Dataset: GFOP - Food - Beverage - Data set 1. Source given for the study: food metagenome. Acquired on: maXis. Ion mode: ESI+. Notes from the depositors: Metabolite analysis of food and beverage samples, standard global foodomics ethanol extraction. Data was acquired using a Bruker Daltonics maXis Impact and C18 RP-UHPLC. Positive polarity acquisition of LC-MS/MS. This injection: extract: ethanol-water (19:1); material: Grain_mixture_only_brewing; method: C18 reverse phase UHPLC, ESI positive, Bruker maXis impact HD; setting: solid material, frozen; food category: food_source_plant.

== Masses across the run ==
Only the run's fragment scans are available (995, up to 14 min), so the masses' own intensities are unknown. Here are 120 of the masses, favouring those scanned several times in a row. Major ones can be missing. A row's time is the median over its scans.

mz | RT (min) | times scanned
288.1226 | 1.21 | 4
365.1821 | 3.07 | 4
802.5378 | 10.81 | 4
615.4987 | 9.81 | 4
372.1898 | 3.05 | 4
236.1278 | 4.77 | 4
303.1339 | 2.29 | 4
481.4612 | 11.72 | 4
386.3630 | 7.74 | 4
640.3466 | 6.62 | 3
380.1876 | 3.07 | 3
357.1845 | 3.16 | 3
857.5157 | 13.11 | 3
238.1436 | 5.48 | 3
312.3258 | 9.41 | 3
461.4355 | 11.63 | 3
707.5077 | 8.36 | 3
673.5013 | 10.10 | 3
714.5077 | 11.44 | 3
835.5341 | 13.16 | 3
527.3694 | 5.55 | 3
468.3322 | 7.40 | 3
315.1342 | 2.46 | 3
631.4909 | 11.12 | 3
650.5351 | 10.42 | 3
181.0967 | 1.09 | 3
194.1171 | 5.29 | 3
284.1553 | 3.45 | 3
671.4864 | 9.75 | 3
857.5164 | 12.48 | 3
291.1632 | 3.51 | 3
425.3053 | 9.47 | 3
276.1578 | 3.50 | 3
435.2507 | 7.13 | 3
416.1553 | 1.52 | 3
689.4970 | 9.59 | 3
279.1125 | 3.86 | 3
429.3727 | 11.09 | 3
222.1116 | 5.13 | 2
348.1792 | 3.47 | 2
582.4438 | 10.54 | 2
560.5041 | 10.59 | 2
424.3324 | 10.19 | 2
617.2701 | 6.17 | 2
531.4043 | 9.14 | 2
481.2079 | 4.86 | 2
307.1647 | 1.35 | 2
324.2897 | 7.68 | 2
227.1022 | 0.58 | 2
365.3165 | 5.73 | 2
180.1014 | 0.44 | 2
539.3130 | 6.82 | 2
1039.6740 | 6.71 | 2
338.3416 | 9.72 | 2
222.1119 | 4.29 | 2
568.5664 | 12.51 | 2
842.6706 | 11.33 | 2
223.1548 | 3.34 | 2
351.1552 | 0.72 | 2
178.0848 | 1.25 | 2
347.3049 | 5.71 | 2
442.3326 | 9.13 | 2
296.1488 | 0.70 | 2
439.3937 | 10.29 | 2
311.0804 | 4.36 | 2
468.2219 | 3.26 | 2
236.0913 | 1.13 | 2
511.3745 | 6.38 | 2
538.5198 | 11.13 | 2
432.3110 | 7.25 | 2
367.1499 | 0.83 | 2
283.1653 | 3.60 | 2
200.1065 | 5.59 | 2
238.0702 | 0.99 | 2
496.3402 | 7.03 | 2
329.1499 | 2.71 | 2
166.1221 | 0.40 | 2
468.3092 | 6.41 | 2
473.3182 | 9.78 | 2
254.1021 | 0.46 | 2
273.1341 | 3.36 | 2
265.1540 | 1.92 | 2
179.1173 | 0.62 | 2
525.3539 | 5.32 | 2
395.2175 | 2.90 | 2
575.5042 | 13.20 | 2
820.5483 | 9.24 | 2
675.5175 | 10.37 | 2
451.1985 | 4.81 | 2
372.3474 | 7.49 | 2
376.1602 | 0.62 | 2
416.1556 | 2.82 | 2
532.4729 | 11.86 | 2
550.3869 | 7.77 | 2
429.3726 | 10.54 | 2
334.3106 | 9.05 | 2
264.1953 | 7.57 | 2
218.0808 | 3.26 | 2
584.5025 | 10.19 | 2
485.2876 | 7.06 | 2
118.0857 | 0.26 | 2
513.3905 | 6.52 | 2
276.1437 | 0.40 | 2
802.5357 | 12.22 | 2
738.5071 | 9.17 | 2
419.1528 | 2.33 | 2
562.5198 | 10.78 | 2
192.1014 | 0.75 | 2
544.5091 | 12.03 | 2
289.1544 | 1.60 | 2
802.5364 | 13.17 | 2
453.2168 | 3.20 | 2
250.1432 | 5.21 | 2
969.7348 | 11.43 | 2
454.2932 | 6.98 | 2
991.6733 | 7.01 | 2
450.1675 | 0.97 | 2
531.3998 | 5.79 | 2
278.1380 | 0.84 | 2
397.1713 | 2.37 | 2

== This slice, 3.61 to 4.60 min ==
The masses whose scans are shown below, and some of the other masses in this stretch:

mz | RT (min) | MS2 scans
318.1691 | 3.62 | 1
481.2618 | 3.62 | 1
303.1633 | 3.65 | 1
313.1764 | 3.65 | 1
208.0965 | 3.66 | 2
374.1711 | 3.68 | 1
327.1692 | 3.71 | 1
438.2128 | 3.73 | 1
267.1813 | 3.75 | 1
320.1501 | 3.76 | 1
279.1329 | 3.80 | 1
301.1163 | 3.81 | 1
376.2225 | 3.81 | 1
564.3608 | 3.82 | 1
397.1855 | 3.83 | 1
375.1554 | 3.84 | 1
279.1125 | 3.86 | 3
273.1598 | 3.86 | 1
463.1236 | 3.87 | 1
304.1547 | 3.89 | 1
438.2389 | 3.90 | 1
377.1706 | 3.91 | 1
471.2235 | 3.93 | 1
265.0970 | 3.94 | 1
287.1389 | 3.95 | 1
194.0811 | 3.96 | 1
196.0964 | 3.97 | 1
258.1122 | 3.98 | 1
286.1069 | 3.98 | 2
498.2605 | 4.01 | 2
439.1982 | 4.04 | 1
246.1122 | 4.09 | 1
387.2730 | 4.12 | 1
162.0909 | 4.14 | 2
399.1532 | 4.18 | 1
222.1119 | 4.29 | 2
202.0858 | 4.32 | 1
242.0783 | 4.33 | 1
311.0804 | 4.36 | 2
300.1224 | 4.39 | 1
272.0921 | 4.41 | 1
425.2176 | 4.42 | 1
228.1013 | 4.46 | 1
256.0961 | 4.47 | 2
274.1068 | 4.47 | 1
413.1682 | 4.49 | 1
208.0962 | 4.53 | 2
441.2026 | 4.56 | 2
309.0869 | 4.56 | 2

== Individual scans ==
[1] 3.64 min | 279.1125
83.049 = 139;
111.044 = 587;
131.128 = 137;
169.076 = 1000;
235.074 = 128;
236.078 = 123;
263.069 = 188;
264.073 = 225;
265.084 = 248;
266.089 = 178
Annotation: Best ion formula, uncertain: C17H15N2O2+. Confidence 0.54.
Candidates for C17H14N2O2 [M+H]+, with the chance of each: OCc1ccc(Cn2c3ccccc3c3ccncc32)o1 (in silico): 13%; not listed: 87%

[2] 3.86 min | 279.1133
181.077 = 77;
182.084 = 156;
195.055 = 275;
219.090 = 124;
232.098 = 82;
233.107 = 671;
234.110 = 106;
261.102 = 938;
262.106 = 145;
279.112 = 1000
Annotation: Likely formula C17H14N2O2 ([M+H]+, ion C17H15N2O2+). Confidence 0.87.

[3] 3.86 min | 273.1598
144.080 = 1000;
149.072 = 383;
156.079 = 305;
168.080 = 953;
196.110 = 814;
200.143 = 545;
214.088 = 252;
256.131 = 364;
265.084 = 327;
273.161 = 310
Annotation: Likely formula C16H20N2O2 ([M+H]+, ion C16H21N2O2+). Confidence 0.95.
Candidates for C16H20N2O2 [M+H]+, with the chance of each: CC(C)CC1NC(C(=O)O)Cc2c1[nH]c1ccccc21: 25%; CCCCC1NC(C(=O)O)Cc2c1[nH]c1ccccc21: 6%; CC(C)=CCc1[nH]c2ccccc2c1CC(N)C(=O)O: 4%; not listed: 65%

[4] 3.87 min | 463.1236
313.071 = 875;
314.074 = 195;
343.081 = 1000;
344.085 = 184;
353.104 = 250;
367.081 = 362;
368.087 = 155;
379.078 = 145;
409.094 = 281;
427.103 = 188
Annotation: The ion is C22H23O11+. Confidence 1.00. Likely class: Flavonoids.

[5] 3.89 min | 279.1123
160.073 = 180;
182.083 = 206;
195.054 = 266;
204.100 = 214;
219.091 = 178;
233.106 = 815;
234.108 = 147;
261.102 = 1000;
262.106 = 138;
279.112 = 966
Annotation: Likely formula C17H14N2O2 ([M+H]+, ion C17H15N2O2+). Confidence 0.85.

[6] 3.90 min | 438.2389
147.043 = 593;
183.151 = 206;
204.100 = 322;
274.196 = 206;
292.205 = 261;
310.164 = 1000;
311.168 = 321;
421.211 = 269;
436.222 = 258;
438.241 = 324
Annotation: Best ion formula, uncertain: C25H32N3O4+. Confidence 0.74.

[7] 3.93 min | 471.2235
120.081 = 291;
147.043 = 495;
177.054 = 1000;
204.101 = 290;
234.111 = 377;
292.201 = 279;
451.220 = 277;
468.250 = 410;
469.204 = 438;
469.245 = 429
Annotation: Likely formula C24H30N4O6 ([M+H]+, ion C24H31N4O6+). This scan alone may not settle the call. Confidence 0.90.

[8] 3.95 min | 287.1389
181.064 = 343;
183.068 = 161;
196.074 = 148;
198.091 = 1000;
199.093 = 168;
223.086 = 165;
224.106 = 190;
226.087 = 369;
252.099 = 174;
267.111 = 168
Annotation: Likely formula C16H18N2O3 ([M+H]+, ion C16H19N2O3+). Confidence 0.82.

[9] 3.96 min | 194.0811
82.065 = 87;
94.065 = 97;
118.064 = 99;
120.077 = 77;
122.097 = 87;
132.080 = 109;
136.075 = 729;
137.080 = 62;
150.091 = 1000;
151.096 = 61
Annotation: The ion is C10H12NO3+. Confidence 0.99.

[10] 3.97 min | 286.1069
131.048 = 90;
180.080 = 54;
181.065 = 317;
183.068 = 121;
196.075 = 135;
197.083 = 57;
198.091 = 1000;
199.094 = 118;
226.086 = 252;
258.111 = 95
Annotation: Likely formula C16H15NO4 ([M+H]+, ion C16H16NO4+). Confidence 0.71.

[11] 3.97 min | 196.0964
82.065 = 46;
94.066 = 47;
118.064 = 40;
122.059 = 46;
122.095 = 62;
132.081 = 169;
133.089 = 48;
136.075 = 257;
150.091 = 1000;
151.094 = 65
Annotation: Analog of 5-acetyl-2,6-dimethyl-2,3-dihydro-1H-pyridin-4-one (CC(=O)C1=C(C)NC(C)CC1=O); mass difference +27.9949, +CO. That gives C10H13NO3 ([M+H]+). The scaffold is a hypothesis.

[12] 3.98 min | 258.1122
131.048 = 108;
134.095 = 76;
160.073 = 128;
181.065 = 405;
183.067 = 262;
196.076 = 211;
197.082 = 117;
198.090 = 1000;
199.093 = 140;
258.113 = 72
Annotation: Likely formula C15H15NO3 ([M+H]+, ion C15H16NO3+). Confidence 0.72.

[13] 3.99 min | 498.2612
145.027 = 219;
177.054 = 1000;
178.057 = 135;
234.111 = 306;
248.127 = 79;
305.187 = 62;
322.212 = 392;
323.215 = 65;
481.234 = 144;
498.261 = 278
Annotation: The ion is C27H36N3O6+. Confidence 1.00. Likely class: Phenols.

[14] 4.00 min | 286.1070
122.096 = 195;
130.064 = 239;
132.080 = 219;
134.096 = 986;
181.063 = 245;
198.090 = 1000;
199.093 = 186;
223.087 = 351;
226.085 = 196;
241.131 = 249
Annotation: Best ion formula, uncertain: C16H16NO4+. Confidence 0.81.

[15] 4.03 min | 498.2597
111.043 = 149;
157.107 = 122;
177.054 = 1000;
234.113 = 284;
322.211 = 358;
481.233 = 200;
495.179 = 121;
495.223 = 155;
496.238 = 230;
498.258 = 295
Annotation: Likely Di-feruloyl-spermidine, COc1cc(C=CC(=O)NCCCCNCCCNC(=O)C=Cc2ccc(O)c(OC)c2)ccc1O or a close isomer (C27H35N3O6, [M+H]+). Confidence 0.74.
Candidates for C27H35N3O6 [M+H]+, with the chance of each: Di-feruloyl-spermidine, COc1cc(C=CC(=O)NCCCCNCCCNC(=O)C=Cc2ccc(O)c(OC)c2)ccc1O: 44%; COc1cc(C=CC(=O)NCCCCN(CCCN)C(=O)C=Cc2ccc(O)c(OC)c2)ccc1O: 8%; COc1cc(C=CC(=O)NCCCN(CCCCN)C(=O)C=Cc2ccc(O)c(OC)c2)ccc1O: 7%; COc1cc(C=CC(=O)N(CCCCNCCCN)C(=O)C=Cc2ccc(O)c(OC)c2)ccc1O: 5%; not listed: 36%

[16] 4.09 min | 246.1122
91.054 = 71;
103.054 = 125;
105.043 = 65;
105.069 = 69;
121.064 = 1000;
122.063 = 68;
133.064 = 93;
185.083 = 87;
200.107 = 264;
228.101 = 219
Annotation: The ion is C14H16NO3+. Confidence 1.00.

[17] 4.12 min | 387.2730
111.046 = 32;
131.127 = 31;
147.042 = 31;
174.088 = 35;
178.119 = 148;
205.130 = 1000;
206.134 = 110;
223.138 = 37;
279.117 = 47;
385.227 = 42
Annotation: Best ion formula, uncertain: C20H36N4NaO2+. This scan alone may not settle the call. Confidence 0.76.

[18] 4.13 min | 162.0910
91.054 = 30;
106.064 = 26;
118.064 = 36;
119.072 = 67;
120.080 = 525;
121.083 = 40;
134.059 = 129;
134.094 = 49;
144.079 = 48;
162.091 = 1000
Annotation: The ion is C10H12NO+. Confidence 1.00.

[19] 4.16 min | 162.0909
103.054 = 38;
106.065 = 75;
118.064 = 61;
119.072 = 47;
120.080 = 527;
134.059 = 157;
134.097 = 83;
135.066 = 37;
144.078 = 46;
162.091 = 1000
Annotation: Likely formula C10H11NO ([M+H]+, ion C10H12NO+). This scan alone may not settle the call. Confidence 0.80.

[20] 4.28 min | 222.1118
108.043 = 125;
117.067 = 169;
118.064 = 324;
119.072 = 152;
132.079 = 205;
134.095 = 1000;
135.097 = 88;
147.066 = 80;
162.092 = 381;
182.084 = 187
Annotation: Likely formula C12H15NO3 ([M+H]+, ion C12H16NO3+). Confidence 0.82.

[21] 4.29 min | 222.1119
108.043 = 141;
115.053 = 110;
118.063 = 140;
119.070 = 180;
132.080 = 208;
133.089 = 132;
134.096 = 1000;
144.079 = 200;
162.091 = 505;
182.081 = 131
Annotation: Likely formula C12H15NO3 ([M+H]+, ion C12H16NO3+). Confidence 0.82.

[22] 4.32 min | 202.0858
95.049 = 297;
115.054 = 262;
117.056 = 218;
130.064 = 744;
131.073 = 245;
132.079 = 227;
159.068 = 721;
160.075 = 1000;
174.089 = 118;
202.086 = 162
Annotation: Likely formula C12H11NO2 ([M+H]+, ion C12H12NO2+). Confidence 0.83.
Candidates for C12H11NO2 [M+H]+, with the chance of each: 2-(2-oxopropyl)-1H-quinolin-4-one, CC(=O)Cc1cc(=O)c2ccccc2[nH]1: 12%; not listed: 88%

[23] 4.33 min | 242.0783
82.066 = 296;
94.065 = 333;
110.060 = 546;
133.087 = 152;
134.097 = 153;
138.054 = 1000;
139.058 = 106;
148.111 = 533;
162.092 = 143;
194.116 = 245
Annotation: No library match. Formula: undetermined. Fragments with one fitting formula: 94.065 C6H8N+, 82.066 C5H8N+.

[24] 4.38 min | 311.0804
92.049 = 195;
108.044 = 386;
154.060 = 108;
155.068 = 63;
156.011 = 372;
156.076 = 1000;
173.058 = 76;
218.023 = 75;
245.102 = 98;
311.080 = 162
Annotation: Likely Sulfadimethoxine, COc1cc(NS(=O)(=O)c2ccc(N)cc2)nc(OC)n1 (C12H14N4O4S, [M+H]+). Confidence 0.79. Likely class: Benzene and substituted derivatives.
Candidates for C12H14N4O4S [M+H]+, with the chance of each: Sulfadimethoxine, COc1cc(NS(=O)(=O)c2ccc(N)cc2)nc(OC)n1: 79%; sulphamoprine, COc1cc(OC)nc(NS(=O)(=O)c2ccc(N)cc2)n1: 9%; Sulfadoxine, COc1ncnc(NS(=O)(=O)c2ccc(N)cc2)c1OC: 5%; not listed: 7%

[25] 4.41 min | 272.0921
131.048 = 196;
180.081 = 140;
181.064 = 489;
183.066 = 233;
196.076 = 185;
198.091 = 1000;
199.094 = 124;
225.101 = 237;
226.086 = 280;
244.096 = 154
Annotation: Likely formula C15H13NO4 ([M+H]+, ion C15H14NO4+). Confidence 0.89.

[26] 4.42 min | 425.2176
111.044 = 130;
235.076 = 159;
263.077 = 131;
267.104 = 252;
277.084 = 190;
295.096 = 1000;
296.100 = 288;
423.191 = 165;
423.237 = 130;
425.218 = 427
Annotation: Likely formula C23H28N4O4 ([M+H]+, ion C23H29N4O4+). This scan alone may not settle the call. Confidence 0.76.

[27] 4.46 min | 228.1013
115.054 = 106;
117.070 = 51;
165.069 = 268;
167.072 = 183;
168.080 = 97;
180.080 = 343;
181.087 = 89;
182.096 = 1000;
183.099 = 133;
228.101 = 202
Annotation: The ion is C14H14NO2+. Confidence 1.00.

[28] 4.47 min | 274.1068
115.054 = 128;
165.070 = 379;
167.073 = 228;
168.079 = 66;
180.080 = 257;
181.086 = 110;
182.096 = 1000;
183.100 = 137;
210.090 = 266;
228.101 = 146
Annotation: Likely formula C15H15NO4 ([M+H]+, ion C15H16NO4+). Confidence 0.90.

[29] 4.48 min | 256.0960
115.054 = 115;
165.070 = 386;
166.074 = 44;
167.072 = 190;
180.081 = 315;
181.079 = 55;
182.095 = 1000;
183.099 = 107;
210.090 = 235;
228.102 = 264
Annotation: Appears at about the same time as scan 28, and together they fit one molecule, C15H15NO4, as [M+H]+ there and [M+H-H2O]+ here. From this scan alone: [M+H]+ of C15H13NO3; best candidate, uncertain: O=Cc1ccc2n1C(Cc1ccccc1)C(=O)OC2. Confidence 0.63.
Candidates for C15H13NO3 [M+H]+, with the chance of each: O=Cc1ccc2n1C(Cc1ccccc1)C(=O)OC2: 63%; O=C(O)Cc1cc2c([nH]1)C(=O)c1ccccc1CC2: 4%; not listed: 33%

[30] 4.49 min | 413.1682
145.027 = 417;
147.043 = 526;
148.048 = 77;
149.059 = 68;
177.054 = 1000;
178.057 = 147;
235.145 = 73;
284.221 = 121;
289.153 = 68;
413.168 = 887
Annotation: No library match. Formula: undetermined.

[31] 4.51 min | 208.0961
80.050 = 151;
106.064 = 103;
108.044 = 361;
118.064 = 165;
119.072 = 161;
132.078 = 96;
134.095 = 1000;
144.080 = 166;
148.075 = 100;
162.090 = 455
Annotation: The ion is C11H14NO3+. Confidence 0.99.
Candidates for C11H13NO3 [M+H]+, with the chance of each: CC(C)C1C(=O)OCc2ccc(C=O)n21: 24%; not listed: 76%

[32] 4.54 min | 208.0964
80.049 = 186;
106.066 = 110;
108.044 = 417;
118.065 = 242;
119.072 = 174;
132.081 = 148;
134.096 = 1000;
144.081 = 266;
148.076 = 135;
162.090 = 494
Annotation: The ion is C11H14NO3+. Confidence 0.99.
Candidates for C11H13NO3 [M+H]+, with the chance of each: CC(C)C1C(=O)OCc2ccc(C=O)n21: 23%; not listed: 77%

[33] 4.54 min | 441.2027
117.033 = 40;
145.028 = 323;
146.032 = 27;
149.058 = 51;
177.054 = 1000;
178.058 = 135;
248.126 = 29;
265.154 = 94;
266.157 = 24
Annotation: Diferuloyl putrescine, C24H28N2O6, [M+H]+, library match (level 2). SMILES COc1cc(C=CC(=O)NCCCCNC(=O)C=Cc2ccc(O)c(OC)c2)ccc1O

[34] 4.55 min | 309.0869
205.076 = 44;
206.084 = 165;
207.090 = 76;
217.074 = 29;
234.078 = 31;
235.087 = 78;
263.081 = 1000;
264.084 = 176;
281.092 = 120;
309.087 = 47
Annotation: Likely Flazin, O=C(O)c1cc2c([nH]c3ccccc32)c(-c2ccc(CO)o2)n1 (C17H12N2O4, [M+H]+). Confidence 0.81. Likely class: Harmala alkaloids.
Candidates for C17H12N2O4 [M+H]+, with the chance of each: Flazin, O=C(O)c1cc2c([nH]c3ccccc32)c(-c2ccc(CO)o2)n1: 81%; not listed: 19%

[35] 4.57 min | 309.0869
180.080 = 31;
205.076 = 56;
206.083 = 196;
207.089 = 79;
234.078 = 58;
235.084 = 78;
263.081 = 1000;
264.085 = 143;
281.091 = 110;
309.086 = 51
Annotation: Likely Flazin, O=C(O)c1cc2c([nH]c3ccccc32)c(-c2ccc(CO)o2)n1 (C17H12N2O4, [M+H]+). Confidence 0.81.
Candidates for C17H12N2O4 [M+H]+, with the chance of each: Flazin, O=C(O)c1cc2c([nH]c3ccccc32)c(-c2ccc(CO)o2)n1: 81%; not listed: 19%

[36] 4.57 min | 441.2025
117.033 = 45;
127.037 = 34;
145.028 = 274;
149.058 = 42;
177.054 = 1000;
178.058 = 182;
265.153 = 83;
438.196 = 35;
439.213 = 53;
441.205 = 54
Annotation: Tentative: Diferuloyl putrescine (C24H28N2O6, [M+H]+), COc1cc(C=CC(=O)NCCCCNC(=O)C=Cc2ccc(O)c(OC)c2)ccc1O, or a close isomer. Belongs to Benzenoids > Phenols.

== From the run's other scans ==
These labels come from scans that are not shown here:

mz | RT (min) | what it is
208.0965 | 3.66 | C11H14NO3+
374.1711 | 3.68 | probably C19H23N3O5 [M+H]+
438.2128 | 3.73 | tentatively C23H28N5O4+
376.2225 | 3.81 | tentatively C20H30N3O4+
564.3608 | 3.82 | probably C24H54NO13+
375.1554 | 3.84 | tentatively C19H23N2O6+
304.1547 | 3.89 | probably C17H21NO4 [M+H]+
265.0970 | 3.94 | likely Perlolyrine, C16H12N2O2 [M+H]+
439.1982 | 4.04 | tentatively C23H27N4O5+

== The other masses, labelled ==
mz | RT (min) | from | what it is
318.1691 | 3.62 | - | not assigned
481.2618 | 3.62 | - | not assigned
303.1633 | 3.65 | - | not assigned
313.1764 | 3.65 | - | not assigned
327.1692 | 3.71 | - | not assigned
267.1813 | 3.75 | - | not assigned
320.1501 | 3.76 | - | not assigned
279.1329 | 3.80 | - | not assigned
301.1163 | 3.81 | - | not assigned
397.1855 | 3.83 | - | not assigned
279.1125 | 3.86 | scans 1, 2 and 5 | probably C17H14N2O2 [M+H]+
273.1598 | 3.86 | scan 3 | probably C16H20N2O2 [M+H]+
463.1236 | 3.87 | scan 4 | C22H23O11+
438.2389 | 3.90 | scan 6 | tentatively C25H32N3O4+
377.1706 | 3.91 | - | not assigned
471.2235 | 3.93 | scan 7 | probably C24H30N4O6 [M+H]+
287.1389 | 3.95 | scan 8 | probably C16H18N2O3 [M+H]+
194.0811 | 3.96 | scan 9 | C10H12NO3+
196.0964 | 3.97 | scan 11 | probably C10H13NO3 [M+H]+
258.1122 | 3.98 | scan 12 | probably C15H15NO3 [M+H]+
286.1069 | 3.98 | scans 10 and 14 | probably C16H15NO4 [M+H]+
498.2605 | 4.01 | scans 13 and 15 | likely Di-feruloyl-spermidine or an isomer, C27H35N3O6 [M+H]+
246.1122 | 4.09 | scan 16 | C14H16NO3+
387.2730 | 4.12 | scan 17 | tentatively C20H36N4NaO2+
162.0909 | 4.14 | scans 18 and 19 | probably C10H11NO [M+H]+
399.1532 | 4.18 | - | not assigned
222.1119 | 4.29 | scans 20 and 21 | probably C12H15NO3 [M+H]+
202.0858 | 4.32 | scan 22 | probably C12H11NO2 [M+H]+
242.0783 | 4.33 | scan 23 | not assigned
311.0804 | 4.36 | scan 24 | likely Sulfadimethoxine, C12H14N4O4S [M+H]+, often an added standard
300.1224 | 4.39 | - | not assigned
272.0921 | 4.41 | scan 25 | probably C15H13NO4 [M+H]+
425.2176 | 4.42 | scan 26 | probably C23H28N4O4 [M+H]+
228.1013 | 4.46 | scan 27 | C14H14NO2+
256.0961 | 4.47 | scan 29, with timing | tentatively O=Cc1ccc2n1C(Cc1ccccc1)C(=O)OC2, C15H13NO3 [M+H]+, though it may just be [M+H-H2O]+ of the molecule that gives 274.1068 (C15H15NO4)
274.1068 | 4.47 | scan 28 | probably C15H15NO4 [M+H]+
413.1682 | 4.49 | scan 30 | not assigned
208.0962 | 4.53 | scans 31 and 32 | C11H14NO3+
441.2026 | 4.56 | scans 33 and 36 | putatively Diferuloyl putrescine, C24H28N2O6 [M+H]+
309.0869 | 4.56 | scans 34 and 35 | likely Flazin, C17H12N2O4 [M+H]+